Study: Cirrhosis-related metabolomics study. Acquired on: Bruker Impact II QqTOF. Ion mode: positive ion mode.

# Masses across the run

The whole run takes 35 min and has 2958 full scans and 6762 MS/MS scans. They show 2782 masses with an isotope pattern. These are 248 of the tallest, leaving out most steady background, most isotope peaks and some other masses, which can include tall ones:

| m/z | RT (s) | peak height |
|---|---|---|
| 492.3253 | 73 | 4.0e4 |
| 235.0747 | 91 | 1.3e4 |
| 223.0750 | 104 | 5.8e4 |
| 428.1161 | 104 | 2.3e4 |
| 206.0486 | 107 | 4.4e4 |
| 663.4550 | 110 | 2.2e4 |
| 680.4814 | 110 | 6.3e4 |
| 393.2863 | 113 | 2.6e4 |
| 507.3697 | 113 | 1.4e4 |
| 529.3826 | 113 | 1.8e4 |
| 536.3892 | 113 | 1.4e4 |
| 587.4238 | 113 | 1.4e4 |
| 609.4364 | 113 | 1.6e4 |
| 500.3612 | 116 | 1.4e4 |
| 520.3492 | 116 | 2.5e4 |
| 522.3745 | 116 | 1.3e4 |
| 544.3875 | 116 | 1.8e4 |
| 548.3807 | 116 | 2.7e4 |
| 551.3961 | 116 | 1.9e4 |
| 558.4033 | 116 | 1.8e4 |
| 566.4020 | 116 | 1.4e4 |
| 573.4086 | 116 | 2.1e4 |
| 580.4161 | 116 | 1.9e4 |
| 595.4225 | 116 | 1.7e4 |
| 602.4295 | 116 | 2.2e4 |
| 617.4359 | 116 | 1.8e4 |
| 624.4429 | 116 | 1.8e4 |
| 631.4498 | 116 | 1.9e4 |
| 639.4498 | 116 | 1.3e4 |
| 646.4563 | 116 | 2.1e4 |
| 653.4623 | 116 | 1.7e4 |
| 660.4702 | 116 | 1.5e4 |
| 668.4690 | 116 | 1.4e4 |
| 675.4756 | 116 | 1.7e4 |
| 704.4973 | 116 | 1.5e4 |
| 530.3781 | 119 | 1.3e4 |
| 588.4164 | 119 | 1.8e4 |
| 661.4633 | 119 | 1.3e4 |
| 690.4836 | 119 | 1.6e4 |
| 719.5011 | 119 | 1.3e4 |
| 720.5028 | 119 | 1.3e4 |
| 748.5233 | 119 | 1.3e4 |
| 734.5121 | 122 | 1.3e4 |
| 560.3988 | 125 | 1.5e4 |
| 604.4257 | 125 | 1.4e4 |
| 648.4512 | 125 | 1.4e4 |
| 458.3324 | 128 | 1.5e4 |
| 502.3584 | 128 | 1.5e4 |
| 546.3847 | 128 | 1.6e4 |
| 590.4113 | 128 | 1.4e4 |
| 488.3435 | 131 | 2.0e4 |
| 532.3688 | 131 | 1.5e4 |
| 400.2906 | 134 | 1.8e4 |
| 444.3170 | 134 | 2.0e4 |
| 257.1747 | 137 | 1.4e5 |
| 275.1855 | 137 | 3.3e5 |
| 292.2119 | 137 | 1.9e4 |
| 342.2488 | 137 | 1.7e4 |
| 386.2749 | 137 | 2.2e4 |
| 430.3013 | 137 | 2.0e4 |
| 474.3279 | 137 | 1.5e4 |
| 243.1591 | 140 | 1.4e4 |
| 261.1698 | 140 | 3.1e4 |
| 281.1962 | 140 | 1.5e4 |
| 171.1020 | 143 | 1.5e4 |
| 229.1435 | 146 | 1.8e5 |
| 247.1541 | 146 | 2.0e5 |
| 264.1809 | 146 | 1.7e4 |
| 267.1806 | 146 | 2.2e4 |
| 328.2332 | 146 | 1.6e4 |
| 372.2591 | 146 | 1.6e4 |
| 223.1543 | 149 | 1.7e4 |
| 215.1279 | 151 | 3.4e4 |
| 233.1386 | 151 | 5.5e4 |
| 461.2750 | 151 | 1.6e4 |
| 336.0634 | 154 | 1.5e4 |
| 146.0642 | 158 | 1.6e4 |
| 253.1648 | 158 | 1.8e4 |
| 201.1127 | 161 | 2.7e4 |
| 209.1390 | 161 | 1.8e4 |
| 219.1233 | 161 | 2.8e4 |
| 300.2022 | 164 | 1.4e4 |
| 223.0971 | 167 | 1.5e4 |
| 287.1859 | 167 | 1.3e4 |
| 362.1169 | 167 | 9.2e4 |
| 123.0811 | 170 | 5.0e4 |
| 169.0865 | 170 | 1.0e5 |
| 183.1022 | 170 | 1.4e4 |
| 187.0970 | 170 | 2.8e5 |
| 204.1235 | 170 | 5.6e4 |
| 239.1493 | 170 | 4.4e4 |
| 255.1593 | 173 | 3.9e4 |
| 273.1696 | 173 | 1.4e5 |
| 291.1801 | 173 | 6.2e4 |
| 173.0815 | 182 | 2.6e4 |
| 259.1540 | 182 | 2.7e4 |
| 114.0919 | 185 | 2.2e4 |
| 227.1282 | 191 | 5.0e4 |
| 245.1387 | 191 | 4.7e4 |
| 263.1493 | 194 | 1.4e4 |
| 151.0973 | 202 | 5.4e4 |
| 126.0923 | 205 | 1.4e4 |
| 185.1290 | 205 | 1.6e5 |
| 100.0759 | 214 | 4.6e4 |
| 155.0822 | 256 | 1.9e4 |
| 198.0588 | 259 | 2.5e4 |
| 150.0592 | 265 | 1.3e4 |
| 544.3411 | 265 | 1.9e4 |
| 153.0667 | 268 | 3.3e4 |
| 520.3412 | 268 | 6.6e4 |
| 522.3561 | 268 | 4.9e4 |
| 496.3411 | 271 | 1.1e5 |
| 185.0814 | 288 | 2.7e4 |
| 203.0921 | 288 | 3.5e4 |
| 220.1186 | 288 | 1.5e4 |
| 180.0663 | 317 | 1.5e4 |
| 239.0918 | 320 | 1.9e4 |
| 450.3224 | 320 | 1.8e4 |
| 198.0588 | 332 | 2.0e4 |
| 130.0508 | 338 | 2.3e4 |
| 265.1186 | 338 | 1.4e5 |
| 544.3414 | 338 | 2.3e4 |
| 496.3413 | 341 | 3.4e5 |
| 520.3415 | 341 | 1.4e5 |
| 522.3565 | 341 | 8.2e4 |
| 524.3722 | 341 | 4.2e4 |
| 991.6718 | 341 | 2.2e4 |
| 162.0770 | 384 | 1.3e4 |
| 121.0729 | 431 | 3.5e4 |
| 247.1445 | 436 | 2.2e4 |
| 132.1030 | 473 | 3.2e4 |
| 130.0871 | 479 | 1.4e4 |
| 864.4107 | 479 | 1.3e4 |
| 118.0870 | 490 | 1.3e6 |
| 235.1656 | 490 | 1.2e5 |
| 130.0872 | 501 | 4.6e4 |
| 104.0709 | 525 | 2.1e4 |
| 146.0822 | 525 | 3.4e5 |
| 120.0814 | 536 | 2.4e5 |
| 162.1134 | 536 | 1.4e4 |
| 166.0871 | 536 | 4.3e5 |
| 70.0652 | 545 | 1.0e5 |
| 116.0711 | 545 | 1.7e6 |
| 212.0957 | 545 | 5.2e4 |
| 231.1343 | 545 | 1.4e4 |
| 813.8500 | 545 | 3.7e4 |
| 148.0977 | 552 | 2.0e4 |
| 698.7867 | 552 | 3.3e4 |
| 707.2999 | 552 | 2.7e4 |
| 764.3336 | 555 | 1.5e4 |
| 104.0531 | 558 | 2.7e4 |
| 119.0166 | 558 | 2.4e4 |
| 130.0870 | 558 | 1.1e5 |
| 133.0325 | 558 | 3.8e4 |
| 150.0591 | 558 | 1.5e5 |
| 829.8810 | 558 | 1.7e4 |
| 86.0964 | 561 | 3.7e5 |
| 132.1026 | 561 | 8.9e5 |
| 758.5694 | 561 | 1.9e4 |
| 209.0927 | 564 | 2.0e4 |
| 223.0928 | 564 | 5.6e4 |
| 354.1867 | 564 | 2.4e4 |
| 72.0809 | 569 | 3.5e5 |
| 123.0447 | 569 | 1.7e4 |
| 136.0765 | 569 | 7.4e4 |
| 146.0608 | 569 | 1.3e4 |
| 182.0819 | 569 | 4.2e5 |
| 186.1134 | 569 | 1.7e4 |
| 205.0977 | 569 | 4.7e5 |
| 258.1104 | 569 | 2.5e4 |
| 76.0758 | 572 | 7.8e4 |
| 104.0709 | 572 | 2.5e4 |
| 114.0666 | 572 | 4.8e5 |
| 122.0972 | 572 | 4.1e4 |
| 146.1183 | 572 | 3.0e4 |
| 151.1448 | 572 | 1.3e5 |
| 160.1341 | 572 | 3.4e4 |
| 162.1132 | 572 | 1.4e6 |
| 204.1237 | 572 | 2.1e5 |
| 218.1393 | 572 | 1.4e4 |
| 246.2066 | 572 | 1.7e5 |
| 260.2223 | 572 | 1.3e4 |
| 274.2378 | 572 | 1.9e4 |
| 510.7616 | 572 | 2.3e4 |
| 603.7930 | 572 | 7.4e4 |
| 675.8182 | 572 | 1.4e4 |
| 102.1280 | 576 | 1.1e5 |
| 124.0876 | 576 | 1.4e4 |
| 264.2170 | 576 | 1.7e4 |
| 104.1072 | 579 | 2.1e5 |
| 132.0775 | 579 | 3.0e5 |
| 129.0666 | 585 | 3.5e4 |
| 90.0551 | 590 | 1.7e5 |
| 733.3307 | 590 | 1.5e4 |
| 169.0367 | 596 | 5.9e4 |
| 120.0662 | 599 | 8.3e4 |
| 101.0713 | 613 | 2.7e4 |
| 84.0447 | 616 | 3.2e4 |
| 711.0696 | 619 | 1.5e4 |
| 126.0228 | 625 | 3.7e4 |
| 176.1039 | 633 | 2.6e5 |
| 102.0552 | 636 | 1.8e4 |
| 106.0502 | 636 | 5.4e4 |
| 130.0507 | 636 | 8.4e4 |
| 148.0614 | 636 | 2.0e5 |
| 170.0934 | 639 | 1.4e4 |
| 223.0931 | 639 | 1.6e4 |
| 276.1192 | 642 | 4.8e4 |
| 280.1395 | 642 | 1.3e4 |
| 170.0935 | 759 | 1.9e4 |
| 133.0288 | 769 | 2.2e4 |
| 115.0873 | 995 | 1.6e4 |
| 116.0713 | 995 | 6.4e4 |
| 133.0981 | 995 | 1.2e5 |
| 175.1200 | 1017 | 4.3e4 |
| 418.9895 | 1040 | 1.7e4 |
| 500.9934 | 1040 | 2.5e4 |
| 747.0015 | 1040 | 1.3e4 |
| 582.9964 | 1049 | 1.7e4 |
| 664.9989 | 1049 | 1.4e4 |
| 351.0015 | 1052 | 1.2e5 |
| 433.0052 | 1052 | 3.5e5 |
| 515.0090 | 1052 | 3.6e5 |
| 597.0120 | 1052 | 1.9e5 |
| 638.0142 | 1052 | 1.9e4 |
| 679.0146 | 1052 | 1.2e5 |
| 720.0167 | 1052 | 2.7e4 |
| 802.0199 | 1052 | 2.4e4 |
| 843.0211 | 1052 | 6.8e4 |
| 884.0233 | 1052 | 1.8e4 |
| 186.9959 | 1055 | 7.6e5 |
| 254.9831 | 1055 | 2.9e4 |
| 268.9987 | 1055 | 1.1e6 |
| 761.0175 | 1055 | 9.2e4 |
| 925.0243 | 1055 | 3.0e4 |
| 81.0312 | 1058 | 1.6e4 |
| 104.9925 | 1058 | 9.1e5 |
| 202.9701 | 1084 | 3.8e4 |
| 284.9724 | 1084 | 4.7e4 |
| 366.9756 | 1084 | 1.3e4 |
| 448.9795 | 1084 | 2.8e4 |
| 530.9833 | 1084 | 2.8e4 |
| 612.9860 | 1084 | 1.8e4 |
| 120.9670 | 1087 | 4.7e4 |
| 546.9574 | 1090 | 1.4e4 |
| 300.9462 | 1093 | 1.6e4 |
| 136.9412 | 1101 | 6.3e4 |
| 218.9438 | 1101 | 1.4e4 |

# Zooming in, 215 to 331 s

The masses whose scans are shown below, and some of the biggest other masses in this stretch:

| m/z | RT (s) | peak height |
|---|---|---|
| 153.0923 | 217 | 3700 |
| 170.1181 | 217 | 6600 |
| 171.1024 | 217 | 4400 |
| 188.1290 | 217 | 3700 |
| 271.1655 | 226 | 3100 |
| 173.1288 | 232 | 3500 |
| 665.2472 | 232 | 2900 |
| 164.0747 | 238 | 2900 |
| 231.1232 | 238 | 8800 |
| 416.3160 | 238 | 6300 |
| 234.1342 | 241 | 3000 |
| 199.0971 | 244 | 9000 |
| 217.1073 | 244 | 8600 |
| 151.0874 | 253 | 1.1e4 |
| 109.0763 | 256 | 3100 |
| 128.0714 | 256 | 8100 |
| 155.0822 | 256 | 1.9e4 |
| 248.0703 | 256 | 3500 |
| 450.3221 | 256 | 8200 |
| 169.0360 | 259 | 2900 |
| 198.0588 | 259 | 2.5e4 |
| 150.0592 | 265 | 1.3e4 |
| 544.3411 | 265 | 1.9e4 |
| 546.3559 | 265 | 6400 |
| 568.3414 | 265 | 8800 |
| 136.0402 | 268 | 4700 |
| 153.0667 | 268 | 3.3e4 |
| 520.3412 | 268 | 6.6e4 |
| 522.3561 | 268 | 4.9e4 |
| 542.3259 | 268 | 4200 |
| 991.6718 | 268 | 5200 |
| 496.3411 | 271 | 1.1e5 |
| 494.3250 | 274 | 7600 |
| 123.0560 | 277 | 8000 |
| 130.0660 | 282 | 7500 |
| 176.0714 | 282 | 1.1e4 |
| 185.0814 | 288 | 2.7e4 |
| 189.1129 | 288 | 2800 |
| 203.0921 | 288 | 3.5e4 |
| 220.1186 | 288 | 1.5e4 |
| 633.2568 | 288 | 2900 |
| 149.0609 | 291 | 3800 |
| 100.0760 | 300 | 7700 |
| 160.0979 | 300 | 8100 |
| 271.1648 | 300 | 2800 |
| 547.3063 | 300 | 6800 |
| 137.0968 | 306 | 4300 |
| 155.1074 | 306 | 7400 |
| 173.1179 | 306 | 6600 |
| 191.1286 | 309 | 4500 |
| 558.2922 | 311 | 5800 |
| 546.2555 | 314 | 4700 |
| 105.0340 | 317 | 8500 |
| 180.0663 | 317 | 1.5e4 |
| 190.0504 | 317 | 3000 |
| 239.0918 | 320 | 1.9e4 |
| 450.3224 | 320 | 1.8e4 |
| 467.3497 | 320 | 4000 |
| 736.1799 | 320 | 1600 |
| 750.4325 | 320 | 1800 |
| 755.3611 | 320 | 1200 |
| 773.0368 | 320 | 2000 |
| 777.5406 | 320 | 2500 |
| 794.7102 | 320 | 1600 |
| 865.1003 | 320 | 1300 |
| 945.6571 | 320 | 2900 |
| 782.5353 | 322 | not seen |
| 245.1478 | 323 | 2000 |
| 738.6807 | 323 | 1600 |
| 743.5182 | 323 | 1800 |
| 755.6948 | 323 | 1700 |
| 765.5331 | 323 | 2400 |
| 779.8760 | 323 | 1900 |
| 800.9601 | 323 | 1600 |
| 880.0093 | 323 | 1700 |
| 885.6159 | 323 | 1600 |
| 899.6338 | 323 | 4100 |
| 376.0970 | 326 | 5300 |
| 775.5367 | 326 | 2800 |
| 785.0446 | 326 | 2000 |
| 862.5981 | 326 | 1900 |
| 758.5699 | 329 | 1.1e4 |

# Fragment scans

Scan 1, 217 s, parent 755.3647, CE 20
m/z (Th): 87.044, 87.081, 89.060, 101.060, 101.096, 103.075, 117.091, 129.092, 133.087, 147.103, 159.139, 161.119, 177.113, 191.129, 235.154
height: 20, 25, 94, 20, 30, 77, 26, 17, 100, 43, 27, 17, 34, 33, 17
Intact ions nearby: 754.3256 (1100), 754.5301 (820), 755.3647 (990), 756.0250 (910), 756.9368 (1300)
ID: Low-mass fragments fit 89.060 C4H9O2+, 87.044 C4H7O2+. Candidate ion formulas, none certain: C41H55O13+, score 0.16. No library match. The spectrum may be mixed.

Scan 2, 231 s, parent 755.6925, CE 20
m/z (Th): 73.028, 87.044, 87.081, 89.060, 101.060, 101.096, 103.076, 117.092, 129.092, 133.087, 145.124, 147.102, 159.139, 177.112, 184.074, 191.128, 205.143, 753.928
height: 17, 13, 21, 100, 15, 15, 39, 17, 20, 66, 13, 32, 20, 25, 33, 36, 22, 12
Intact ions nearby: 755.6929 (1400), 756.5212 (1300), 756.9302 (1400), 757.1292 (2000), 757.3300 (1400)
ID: Low-mass fragments fit 89.060 C4H9O2+, 87.044 C4H7O2+, 73.028 C3H5O2+. Formula: undetermined. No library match. The spectrum may be mixed.

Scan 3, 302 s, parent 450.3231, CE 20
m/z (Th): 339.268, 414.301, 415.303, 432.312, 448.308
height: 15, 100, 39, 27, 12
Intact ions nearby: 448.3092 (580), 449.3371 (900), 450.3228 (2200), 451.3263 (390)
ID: [M+H]+ of C26H43NO5: Glycoursodeoxycholic acid, CC(CCC(=O)NCC(=O)O)C1CCC2C3C(O)CC4CC(O)CCC4(C)C3CCC12C, or an isomer much like it. Estimated probability 0.97.
Peak assignments:
  339.268: C24H35O+
  414.301: C26H40NO3+ loss of 2 H2O
  432.312: C26H42NO4+ loss of H2O
Structure candidates for C26H43NO5 [M+H]+, most likely first:
  Glycoursodeoxycholic acid, CC(CCC(=O)NCC(=O)O)C1CCC2C3C(O)CC4CC(O)CCC4(C)C3CCC12C, p=0.15
  Glycohyodeoxycholic acid, CC(CCC(=O)NCC(=O)O)C1CCC2C3CC(O)C4CC(O)CCC4(C)C3CCC12C, p=0.05
  glycodeoxycholic acid, CC(CCC(=O)NCC(=O)O)C1CCC2C3CCC4CC(O)CCC4(C)C3CC(O)C12C, p=0.05
  something else, p=0.75

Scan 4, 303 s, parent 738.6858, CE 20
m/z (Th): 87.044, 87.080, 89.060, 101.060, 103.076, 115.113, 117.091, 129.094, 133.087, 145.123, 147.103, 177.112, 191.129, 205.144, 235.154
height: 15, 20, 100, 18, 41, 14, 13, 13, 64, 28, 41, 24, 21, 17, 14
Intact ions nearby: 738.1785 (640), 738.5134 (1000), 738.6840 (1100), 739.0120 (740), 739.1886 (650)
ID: Low-mass fragments fit 89.060 C4H9O2+, 87.044 C4H7O2+. Formula: undetermined. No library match. The spectrum may be mixed.

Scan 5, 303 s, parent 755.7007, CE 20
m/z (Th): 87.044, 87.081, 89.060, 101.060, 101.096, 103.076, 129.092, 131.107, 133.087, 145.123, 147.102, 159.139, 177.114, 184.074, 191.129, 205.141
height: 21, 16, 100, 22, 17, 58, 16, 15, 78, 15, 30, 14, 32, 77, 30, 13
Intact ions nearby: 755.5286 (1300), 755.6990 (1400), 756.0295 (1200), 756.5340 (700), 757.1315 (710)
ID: Low-mass fragments fit 89.060 C4H9O2+, 87.044 C4H7O2+. Formula: undetermined. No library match. The spectrum may be mixed.

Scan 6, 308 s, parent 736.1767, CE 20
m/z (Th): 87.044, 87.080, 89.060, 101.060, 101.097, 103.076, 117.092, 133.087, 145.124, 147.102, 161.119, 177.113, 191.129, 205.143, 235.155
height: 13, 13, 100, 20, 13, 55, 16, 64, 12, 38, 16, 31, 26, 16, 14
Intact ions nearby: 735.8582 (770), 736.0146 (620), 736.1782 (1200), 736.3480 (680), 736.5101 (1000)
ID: Low-mass fragments fit 89.060 C4H9O2+, 87.044 C4H7O2+. Candidate ion formulas, none certain: C32H34NO19+, score 0.25. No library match. The spectrum may be mixed.

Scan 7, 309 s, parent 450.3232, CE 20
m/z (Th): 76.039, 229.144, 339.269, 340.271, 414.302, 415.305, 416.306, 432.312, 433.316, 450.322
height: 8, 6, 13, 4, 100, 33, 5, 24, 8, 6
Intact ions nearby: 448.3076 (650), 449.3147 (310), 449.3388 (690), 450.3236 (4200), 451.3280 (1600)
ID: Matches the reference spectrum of Glycoursodeoxycholic acid. Formula C26H43NO5, ion [M+H]+, structure CC(CCC(=O)NCC(=O)O)C1CCC2C3C(O)CC4CC(O)CCC4(C)C3CCC12C. The isomer Glycohyodeoxycholic acid (CC(CCC(=O)NCC(=O)O)C1CCC2C3CC(O)C4CC(O)CCC4(C)C3CCC12C) fits about as well.
Peak assignments:
  76.039: C2H6NO2+
  339.269: C24H35O+
  414.302: C26H40NO3+ loss of 2 H2O
  432.312: C26H42NO4+ loss of H2O
  450.322: C26H44NO5+ precursor

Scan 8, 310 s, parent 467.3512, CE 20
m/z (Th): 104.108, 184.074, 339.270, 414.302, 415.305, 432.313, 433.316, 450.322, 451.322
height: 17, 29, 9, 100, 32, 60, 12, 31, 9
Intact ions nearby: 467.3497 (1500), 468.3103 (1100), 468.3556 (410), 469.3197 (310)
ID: Comes out with scan 3, and the two masses fit one molecule, C26H43NO5, as [M+H]+ there and [M+NH4]+ here. [M+NH4]+ of C26H43NO5: Glycoursodeoxycholic acid, CC(CCC(=O)NCC(=O)O)C1CCC2C3C(O)CC4CC(O)CCC4(C)C3CCC12C, or an isomer much like it. Estimated probability 0.99.
Peak assignments:
  104.108: C5H14NO+
  414.302: C26H40NO3+ loss of 2 H2O + NH3
  432.313: C26H42NO4+ loss of H2O + NH3
  450.322: C26H44NO5+ loss of NH3
  451.322: C25H43N2O5+ loss of CH4

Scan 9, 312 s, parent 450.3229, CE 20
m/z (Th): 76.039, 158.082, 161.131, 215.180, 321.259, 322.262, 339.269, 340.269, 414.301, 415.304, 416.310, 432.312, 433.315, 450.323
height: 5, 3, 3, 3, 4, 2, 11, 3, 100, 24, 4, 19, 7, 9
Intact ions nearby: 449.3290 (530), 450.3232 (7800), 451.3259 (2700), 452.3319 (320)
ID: Level 2: Glycoursodeoxycholic acid | C26H43NO5 | [M+H]+ | CC(CCC(=O)NCC(=O)O)C1CCC2C3C(O)CC4CC(O)CCC4(C)C3CCC12C The spectrum does not separate it from Glycohyodeoxycholic acid (CC(CCC(=O)NCC(=O)O)C1CCC2C3CC(O)C4CC(O)CCC4(C)C3CCC12C).
Peak assignments:
  76.039: C2H6NO2+
  158.082: C7H12NO3+
  215.180: C16H23+
  321.259: C24H33+
  339.269: C24H35O+
  340.269: C23H34NO+
  414.301: C26H40NO3+ loss of 2 H2O
  432.312: C26H42NO4+ loss of H2O
  450.323: C26H44NO5+ precursor

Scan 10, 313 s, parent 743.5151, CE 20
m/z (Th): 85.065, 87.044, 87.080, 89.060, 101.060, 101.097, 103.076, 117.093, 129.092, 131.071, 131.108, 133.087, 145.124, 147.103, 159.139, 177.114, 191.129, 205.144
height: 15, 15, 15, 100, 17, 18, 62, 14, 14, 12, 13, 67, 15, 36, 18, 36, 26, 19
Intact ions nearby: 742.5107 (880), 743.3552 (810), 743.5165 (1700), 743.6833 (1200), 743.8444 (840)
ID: Low-mass fragments fit 89.060 C4H9O2+, 87.044 C4H7O2+. Candidate ion formulas, none certain: C44H71O9+, score 0.10. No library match. The spectrum may be mixed.

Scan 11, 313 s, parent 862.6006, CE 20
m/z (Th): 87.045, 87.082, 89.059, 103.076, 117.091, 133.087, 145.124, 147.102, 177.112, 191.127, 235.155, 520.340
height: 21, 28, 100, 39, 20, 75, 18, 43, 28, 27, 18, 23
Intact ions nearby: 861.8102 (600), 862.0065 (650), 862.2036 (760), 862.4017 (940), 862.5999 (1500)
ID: Low-mass fragments fit 89.059 C4H9O2+, 87.045 C4H7O2+. Formula: undetermined. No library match. The spectrum may be mixed.

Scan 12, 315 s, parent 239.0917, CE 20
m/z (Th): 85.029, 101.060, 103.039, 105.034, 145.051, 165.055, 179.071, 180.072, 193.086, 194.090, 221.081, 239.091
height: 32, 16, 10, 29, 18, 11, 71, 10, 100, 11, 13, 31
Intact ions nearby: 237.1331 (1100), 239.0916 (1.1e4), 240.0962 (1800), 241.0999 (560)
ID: Ion C12H15O5+, likely [M+H]+ of C12H14O5; structure open. Estimated probability 0.86.
Peak assignments:
  85.029: C4H5O2+ loss of C8H10O3
  101.060: C5H9O2+ loss of C7H6O3
  103.039: C4H7O3+ loss of C8H8O2
  105.034: C7H5O+ loss of C5H10O4
  145.051: C6H9O4+ loss of C6H6O
  165.055: C9H9O3+ loss of C3H6O2
  179.071: C10H11O3+ loss of C2H4O2
  193.086: C11H13O3+ loss of CH2O2
  221.081: C12H13O4+ loss of H2O
  239.091: C12H15O5+ precursor

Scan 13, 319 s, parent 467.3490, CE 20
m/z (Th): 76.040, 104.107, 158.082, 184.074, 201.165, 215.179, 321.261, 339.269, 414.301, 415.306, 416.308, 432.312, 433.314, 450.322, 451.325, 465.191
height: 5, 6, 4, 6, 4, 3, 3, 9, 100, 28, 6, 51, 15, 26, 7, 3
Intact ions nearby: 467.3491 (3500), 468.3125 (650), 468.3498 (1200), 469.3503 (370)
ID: This mass peaks at the same time as that of scan 3, and the two masses fit one molecule, C26H43NO5, as [M+H]+ there and [M+NH4]+ here. Formula C26H43NO5, ion [M+NH4]+. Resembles Glycoursodeoxycholic acid (CC(CCC(=O)NCC(=O)O)C1CCC2C3C(O)CC4CC(O)CCC4(C)C3CCC12C) but not peak for peak; possibly an isomer.
Peak assignments:
  76.040: C2H6NO2+
  158.082: C7H12NO3+
  201.165: C15H21+
  215.179: C16H23+
  321.261: C24H33+
  414.301: C26H40NO3+ loss of 2 H2O + NH3
  432.312: C26H42NO4+ loss of H2O + NH3
  450.322: C26H44NO5+ loss of NH3

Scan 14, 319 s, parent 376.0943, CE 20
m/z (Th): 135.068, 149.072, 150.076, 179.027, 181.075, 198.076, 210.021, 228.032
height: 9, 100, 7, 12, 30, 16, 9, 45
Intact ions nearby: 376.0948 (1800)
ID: Level 2: C17H17N3O5S | [M+H]+ | c1c(OC)ccc2[nH]c(S(=O)Cc3ncc(C(=O)O)c(OC)c3C)nc12 A positional isomer or stereoisomer could give the same spectrum.
Peak assignments:
  149.072: C8H9N2O+ (piece *c1nc2cc(OC)ccc2[nH]1)
  179.027: C8H7N2OS+ loss of C9H11NO4
  198.076: C9H12NO4+ loss of C8H6N2OS

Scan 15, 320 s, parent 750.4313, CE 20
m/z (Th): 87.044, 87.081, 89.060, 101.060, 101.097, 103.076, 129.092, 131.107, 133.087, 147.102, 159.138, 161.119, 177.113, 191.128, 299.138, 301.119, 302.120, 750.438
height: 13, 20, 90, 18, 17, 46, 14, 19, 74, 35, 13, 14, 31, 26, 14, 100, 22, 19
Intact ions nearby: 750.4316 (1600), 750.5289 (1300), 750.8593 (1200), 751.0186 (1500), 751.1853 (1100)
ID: Low-mass fragments fit 89.060 C4H9O2+, 87.044 C4H7O2+. Formula: undetermined. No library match. The spectrum may be mixed.

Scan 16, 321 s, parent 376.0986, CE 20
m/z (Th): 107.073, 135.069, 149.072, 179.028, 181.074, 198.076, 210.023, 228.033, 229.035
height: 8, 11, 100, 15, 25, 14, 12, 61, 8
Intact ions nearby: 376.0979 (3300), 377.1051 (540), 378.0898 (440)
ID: [M+H]+ of C17H17N3O5S; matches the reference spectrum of COc1ccc2[nH]c(S(=O)Cc3ncc(C(=O)O)c(OC)c3C)nc2c1.
Peak assignments:
  149.072: C8H9N2O+ (piece *c1nc2cc(OC)ccc2[nH]1)
  179.028: C8H7N2OS+ loss of C9H11NO4
  198.076: C9H12NO4+ loss of C8H6N2OS
  210.023: C9H8NO3S+ loss of C8H10N2O2
  228.033: C9H10NO4S+ (piece *S(=O)Cc1ncc(C(=O)O)c(OC)c1C)

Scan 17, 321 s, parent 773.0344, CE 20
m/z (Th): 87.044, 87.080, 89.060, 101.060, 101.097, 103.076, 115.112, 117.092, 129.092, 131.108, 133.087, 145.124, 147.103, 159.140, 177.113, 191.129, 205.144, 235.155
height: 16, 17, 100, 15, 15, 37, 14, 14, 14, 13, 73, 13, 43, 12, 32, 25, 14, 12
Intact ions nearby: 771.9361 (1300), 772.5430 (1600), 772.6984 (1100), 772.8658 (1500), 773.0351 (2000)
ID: Low-mass fragments fit 89.060 C4H9O2+, 87.044 C4H7O2+. Formula: undetermined. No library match. The spectrum may be mixed.

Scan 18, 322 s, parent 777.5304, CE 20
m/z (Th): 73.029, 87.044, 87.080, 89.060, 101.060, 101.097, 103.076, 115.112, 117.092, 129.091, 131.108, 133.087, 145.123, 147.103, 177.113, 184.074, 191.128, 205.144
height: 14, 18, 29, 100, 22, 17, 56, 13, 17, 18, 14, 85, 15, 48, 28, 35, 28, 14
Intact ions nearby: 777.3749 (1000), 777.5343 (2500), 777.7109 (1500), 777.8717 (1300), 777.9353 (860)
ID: Low-mass fragments fit 89.060 C4H9O2+, 87.044 C4H7O2+, 73.029 C3H5O2+. Formula: undetermined. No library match. The spectrum may be mixed.

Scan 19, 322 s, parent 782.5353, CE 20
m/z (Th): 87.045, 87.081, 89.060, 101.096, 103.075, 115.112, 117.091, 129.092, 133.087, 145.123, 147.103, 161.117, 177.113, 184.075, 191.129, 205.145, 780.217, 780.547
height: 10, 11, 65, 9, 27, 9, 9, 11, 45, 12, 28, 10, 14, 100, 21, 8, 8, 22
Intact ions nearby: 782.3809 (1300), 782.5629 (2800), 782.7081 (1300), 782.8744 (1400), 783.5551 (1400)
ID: Low-mass fragments fit 89.060 C4H9O2+, 87.045 C4H7O2+. Formula: undetermined. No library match.

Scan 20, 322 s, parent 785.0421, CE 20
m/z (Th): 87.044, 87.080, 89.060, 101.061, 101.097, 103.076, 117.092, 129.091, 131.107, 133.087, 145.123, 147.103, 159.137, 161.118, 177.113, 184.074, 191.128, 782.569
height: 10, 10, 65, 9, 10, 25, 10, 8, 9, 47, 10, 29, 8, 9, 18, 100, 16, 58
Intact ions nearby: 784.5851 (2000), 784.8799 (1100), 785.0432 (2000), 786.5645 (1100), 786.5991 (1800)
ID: Low-mass fragments fit 89.060 C4H9O2+, 87.044 C4H7O2+. Formula: undetermined. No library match. The spectrum may be mixed.

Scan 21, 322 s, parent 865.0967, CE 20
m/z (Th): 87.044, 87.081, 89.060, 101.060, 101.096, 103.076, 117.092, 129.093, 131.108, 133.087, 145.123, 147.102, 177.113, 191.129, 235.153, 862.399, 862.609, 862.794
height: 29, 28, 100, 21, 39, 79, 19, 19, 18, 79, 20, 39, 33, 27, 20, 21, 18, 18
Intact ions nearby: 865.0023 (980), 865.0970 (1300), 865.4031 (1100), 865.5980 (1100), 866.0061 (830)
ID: Low-mass fragments fit 89.060 C4H9O2+, 87.044 C4H7O2+. Formula: undetermined. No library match. The spectrum may be mixed.

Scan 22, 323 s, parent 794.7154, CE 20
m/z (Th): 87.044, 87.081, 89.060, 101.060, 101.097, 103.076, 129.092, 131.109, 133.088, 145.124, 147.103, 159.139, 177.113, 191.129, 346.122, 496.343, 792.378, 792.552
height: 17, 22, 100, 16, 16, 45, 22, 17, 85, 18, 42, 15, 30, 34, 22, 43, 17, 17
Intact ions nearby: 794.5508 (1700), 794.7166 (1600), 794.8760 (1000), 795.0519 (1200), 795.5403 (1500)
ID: Low-mass fragments fit 89.060 C4H9O2+, 87.044 C4H7O2+. Formula: undetermined. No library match. The spectrum may be mixed.

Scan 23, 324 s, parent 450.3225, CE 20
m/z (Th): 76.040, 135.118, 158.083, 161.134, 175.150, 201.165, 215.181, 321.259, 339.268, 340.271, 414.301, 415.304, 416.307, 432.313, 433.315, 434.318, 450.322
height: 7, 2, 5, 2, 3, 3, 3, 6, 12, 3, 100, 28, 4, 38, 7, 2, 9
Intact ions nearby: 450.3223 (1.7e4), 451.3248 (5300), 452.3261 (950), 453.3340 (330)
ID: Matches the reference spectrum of Glycoursodeoxycholic acid. Formula C26H43NO5, ion [M+H]+, structure CC(CCC(=O)NCC(=O)O)C1CCC2C3C(O)CC4CC(O)CCC4(C)C3CCC12C. Ambiguous: Glycohyodeoxycholic acid (CC(CCC(=O)NCC(=O)O)C1CCC2C3CC(O)C4CC(O)CCC4(C)C3CCC12C) fits too.
Peak assignments:
  135.118: C10H15+
  158.083: C7H12NO3+
  161.134: C12H17+
  175.150: C13H19+
  201.165: C15H21+
  215.181: C16H23+
  321.259: C24H33+
  339.268: C24H35O+
  414.301: C26H40NO3+ loss of 2 H2O
  432.313: C26H42NO4+ loss of H2O
  450.322: C26H44NO5+ precursor

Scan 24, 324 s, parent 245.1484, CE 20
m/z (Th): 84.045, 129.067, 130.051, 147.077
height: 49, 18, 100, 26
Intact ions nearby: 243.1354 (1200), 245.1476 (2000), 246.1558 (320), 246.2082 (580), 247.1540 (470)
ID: Likely hexanoylglutamine, CCCCCC(=O)NC(CCC(N)=O)C(=O)O (C11H20N2O4, [M+H]+). Estimated probability 0.78.
Peak assignments:
  84.045: C4H6NO+ loss of C7H15NO3
  129.067: C5H9N2O2+ loss of C6H12O2
  130.051: C5H8NO3+ (piece *C(CCC(N)=O)C(=O)O)
  147.077: C5H11N2O3+ (piece *NC(CCC(N)=O)C(=O)O)
Structure candidates for C11H20N2O4 [M+H]+, most likely first:
  hexanoylglutamine, CCCCCC(=O)NC(CCC(N)=O)C(=O)O, p=0.78
  something else, p=0.22

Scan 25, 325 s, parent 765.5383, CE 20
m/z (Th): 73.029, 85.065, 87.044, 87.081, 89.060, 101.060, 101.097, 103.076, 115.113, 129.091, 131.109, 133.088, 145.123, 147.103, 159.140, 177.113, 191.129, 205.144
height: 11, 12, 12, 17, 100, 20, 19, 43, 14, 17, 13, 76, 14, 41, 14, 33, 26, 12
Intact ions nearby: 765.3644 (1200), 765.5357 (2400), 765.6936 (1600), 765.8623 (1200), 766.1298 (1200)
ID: The ion is C42H79NaO8P+. Another ion of the same compound would help confirm this. Estimated probability 0.94.
Peak assignments:
  73.029: C3H5O2+
  85.065: C5H9O+
  87.044: C4H7O2+
  87.081: C5H11O+
  101.060: C5H9O2+
  101.097: C6H13O+
  103.076: C5H11O2+
  115.113: C7H15O+
  129.091: C7H13O2+
  131.109: C7H15O2+
  145.123: C8H17O2+
  147.103: C7H15O3+
  159.140: C9H19O2+
  191.129: C9H19O4+
  205.144: C10H21O4+

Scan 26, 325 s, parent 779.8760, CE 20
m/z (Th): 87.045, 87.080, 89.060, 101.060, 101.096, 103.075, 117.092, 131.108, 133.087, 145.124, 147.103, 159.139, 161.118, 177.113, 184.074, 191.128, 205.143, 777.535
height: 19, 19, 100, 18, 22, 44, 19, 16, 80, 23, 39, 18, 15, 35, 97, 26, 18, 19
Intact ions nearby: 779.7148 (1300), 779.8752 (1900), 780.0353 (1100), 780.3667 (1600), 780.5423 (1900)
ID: Low-mass fragments fit 89.060 C4H9O2+, 87.045 C4H7O2+. Formula: undetermined. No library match. The spectrum may be mixed.

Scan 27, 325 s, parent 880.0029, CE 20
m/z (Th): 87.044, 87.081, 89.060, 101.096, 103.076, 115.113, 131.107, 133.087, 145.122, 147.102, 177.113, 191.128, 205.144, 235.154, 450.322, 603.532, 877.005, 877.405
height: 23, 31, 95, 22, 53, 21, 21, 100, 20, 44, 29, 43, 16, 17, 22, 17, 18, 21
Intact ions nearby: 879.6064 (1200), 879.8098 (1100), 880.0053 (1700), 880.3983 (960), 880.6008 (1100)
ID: Low-mass fragments fit 89.060 C4H9O2+, 87.044 C4H7O2+. Formula: undetermined. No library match. The spectrum may be mixed.

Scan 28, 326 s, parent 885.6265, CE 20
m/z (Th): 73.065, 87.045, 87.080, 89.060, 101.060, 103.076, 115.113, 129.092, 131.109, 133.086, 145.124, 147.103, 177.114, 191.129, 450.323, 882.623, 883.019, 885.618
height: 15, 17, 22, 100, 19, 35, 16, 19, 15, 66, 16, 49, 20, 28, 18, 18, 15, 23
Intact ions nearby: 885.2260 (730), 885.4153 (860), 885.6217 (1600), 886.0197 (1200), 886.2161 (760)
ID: Low-mass fragments fit 89.060 C4H9O2+, 87.045 C4H7O2+. Formula: undetermined. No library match. The spectrum may be mixed.

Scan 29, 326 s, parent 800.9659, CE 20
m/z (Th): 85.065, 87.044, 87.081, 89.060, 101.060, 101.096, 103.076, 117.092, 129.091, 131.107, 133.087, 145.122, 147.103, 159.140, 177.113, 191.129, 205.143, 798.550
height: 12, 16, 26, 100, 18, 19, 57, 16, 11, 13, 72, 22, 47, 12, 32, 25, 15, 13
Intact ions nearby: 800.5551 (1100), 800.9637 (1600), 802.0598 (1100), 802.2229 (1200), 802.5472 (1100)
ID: Low-mass fragments fit 159.140 C9H19O2+, 89.060 C4H9O2+, 87.044 C4H7O2+. Formula: undetermined. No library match. The spectrum may be mixed.

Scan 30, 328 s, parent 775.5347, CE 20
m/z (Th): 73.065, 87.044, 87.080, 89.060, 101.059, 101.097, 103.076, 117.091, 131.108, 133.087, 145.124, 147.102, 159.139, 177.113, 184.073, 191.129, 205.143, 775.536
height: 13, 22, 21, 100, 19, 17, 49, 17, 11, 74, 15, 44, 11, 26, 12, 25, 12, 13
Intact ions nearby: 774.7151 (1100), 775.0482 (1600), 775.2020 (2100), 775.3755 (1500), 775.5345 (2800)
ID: Low-mass fragments fit 89.060 C4H9O2+, 87.044 C4H7O2+. Formula: undetermined. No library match. The spectrum may be mixed.

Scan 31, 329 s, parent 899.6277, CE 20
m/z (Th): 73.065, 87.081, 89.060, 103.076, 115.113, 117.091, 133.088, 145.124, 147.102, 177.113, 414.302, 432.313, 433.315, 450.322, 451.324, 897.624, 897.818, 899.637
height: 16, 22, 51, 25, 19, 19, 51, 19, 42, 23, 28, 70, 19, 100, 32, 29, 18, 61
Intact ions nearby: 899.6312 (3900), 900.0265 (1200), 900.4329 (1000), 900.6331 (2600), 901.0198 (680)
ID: This mass peaks at the same time as that of scan 3, and the two masses fit one molecule, C26H43NO5, as [M+H]+ there and [2M+H]+ here. So this ion is probably C52H87N2O10+.
Peak assignments:
  73.065: C4H9O+
  87.081: C5H11O+
  103.076: C5H11O2+
  115.113: C7H15O+
  117.091: C6H13O2+
  145.124: C8H17O2+
  147.102: C7H15O3+
  414.302: C26H40NO3+
  432.313: C26H42NO4+
  899.637: C52H87N2O10+ precursor

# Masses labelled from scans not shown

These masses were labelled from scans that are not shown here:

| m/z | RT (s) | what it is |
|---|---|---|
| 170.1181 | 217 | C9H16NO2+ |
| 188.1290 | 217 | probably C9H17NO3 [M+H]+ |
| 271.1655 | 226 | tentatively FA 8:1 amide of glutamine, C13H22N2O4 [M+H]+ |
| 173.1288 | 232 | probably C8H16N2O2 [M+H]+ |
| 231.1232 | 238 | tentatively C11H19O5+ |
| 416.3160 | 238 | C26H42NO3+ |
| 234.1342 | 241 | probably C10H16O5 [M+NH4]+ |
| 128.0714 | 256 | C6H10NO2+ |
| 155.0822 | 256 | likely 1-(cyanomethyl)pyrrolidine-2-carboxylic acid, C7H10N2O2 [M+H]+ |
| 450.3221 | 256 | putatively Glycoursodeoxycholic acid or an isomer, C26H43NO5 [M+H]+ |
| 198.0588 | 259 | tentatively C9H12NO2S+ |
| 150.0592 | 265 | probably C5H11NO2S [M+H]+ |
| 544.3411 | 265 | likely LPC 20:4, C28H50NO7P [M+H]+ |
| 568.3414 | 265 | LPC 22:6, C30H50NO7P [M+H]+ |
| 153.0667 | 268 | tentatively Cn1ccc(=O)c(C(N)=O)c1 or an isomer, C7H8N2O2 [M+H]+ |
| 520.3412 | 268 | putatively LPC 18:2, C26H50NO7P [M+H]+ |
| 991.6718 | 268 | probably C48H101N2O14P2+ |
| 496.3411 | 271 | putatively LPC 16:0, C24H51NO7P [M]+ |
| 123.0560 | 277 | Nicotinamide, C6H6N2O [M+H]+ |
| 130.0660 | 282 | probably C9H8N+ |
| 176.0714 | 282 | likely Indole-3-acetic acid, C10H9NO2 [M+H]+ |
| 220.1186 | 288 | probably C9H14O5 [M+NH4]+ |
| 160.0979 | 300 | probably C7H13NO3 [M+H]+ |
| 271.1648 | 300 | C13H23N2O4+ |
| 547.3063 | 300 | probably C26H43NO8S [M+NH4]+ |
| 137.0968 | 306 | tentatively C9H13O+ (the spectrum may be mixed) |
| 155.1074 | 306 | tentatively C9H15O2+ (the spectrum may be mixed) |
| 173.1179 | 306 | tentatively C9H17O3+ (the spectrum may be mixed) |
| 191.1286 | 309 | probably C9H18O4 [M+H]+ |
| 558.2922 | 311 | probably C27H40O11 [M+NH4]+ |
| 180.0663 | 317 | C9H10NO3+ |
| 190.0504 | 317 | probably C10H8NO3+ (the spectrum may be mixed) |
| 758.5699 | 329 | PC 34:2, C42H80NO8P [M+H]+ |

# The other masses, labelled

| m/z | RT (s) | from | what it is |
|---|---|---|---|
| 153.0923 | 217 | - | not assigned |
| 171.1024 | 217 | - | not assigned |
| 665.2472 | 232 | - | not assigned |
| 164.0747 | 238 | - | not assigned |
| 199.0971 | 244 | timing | probably [M+H-H2O]+ of the molecule that gives 234.1342 (C10H16O5) |
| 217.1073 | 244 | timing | probably [M+H]+ of the molecule that gives 234.1342 (C10H16O5) |
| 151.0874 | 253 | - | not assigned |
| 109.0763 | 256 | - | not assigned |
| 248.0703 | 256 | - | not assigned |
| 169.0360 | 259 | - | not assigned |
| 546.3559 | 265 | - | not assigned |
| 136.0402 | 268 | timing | probably [M+H-NH3]+ of the molecule that gives 153.0667 (tentatively Cn1ccc(=O)c(C(N)=O)c1 or an isomer) |
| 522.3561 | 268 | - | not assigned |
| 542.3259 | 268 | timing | probably [M+Na]+ of the molecule that gives 520.3412 (putatively LPC 18:2) |
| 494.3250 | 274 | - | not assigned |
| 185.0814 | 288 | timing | probably [M+H-H2O]+ of the molecule that gives 220.1186 (C9H14O5) |
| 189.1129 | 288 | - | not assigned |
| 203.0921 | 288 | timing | probably [M+H]+ of the molecule that gives 220.1186 (C9H14O5) |
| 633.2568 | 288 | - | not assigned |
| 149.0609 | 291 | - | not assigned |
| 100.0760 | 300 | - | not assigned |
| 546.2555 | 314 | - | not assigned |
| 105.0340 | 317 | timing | probably an in-source fragment of the molecule that gives 239.0918 (C12H14O5) |
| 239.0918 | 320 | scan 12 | probably C12H14O5 [M+H]+ |
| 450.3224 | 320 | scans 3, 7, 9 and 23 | Glycoursodeoxycholic acid or an isomer, C26H43NO5 [M+H]+ |
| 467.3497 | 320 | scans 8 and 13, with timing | probably [M+NH4]+ of the molecule that gives 450.3224 (Glycoursodeoxycholic acid or an isomer) |
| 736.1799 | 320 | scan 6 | not assigned |
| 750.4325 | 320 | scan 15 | not assigned |
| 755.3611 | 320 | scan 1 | not assigned |
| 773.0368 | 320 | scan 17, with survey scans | probably an isotope peak of 772.7029 |
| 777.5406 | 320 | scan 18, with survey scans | probably an isotope peak of 777.2106 |
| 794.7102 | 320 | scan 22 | not assigned |
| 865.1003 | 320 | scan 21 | not assigned |
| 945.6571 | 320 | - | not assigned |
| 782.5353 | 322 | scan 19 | not assigned |
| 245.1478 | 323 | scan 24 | likely hexanoylglutamine, C11H20N2O4 [M+H]+ |
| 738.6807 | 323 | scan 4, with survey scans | probably an isotope peak of 738.0209 |
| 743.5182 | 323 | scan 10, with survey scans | probably an isotope peak of 743.1862 |
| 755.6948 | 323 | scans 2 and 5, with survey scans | probably an isotope peak of 755.3611 |
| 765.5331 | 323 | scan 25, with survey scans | probably an isotope peak of 763.5291, and not the ion that its scan alone suggests |
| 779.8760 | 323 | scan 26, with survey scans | probably an isotope peak of 779.5425 |
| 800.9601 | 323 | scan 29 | not assigned |
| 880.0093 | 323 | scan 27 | not assigned |
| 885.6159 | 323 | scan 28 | not assigned |
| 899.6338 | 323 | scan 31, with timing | probably [2M+H]+ of the molecule that gives 450.3224 (Glycoursodeoxycholic acid or an isomer) |
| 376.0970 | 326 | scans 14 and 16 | putatively COc1ccc2[nH]c(S(=O)Cc3ncc(C(=O)O)c(OC)c3C)nc2c1, C17H17N3O5S [M+H]+ |
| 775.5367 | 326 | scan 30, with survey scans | probably an isotope peak of 774.8748 |
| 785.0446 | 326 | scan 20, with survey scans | probably an isotope peak of 784.3846 |
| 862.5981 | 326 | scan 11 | not assigned |

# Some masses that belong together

- At 241 s, 3 masses probably come from one molecule, C10H16O5: 234.1342 [M+NH4]+, 217.1073 [M+H]+ and 199.0971 [M+H-H2O]+.
- At 268 s, 2 masses probably come from one molecule, putatively LPC 18:2 (C26H50NO7P): 520.3412 [M+H]+ and 542.3259 [M+Na]+.
- At 268 s, 2 masses probably come from one molecule, tentatively Cn1ccc(=O)c(C(N)=O)c1 or an isomer (C7H8N2O2): 153.0667 [M+H]+ and 136.0402 [M+H-NH3]+.
- At 288 s, 3 masses probably come from one molecule, C9H14O5: 220.1186 [M+NH4]+, 203.0921 [M+H]+ and 185.0814 [M+H-H2O]+.
- At 320 s, 3 masses probably come from one molecule, Glycoursodeoxycholic acid or an isomer (C26H43NO5): 450.3224 [M+H]+, 467.3497 [M+NH4]+ and 899.6338 [2M+H]+.
- At 320 s, 2 masses probably come from one molecule, C12H14O5: 239.0918 [M+H]+ and 105.0340 fragment.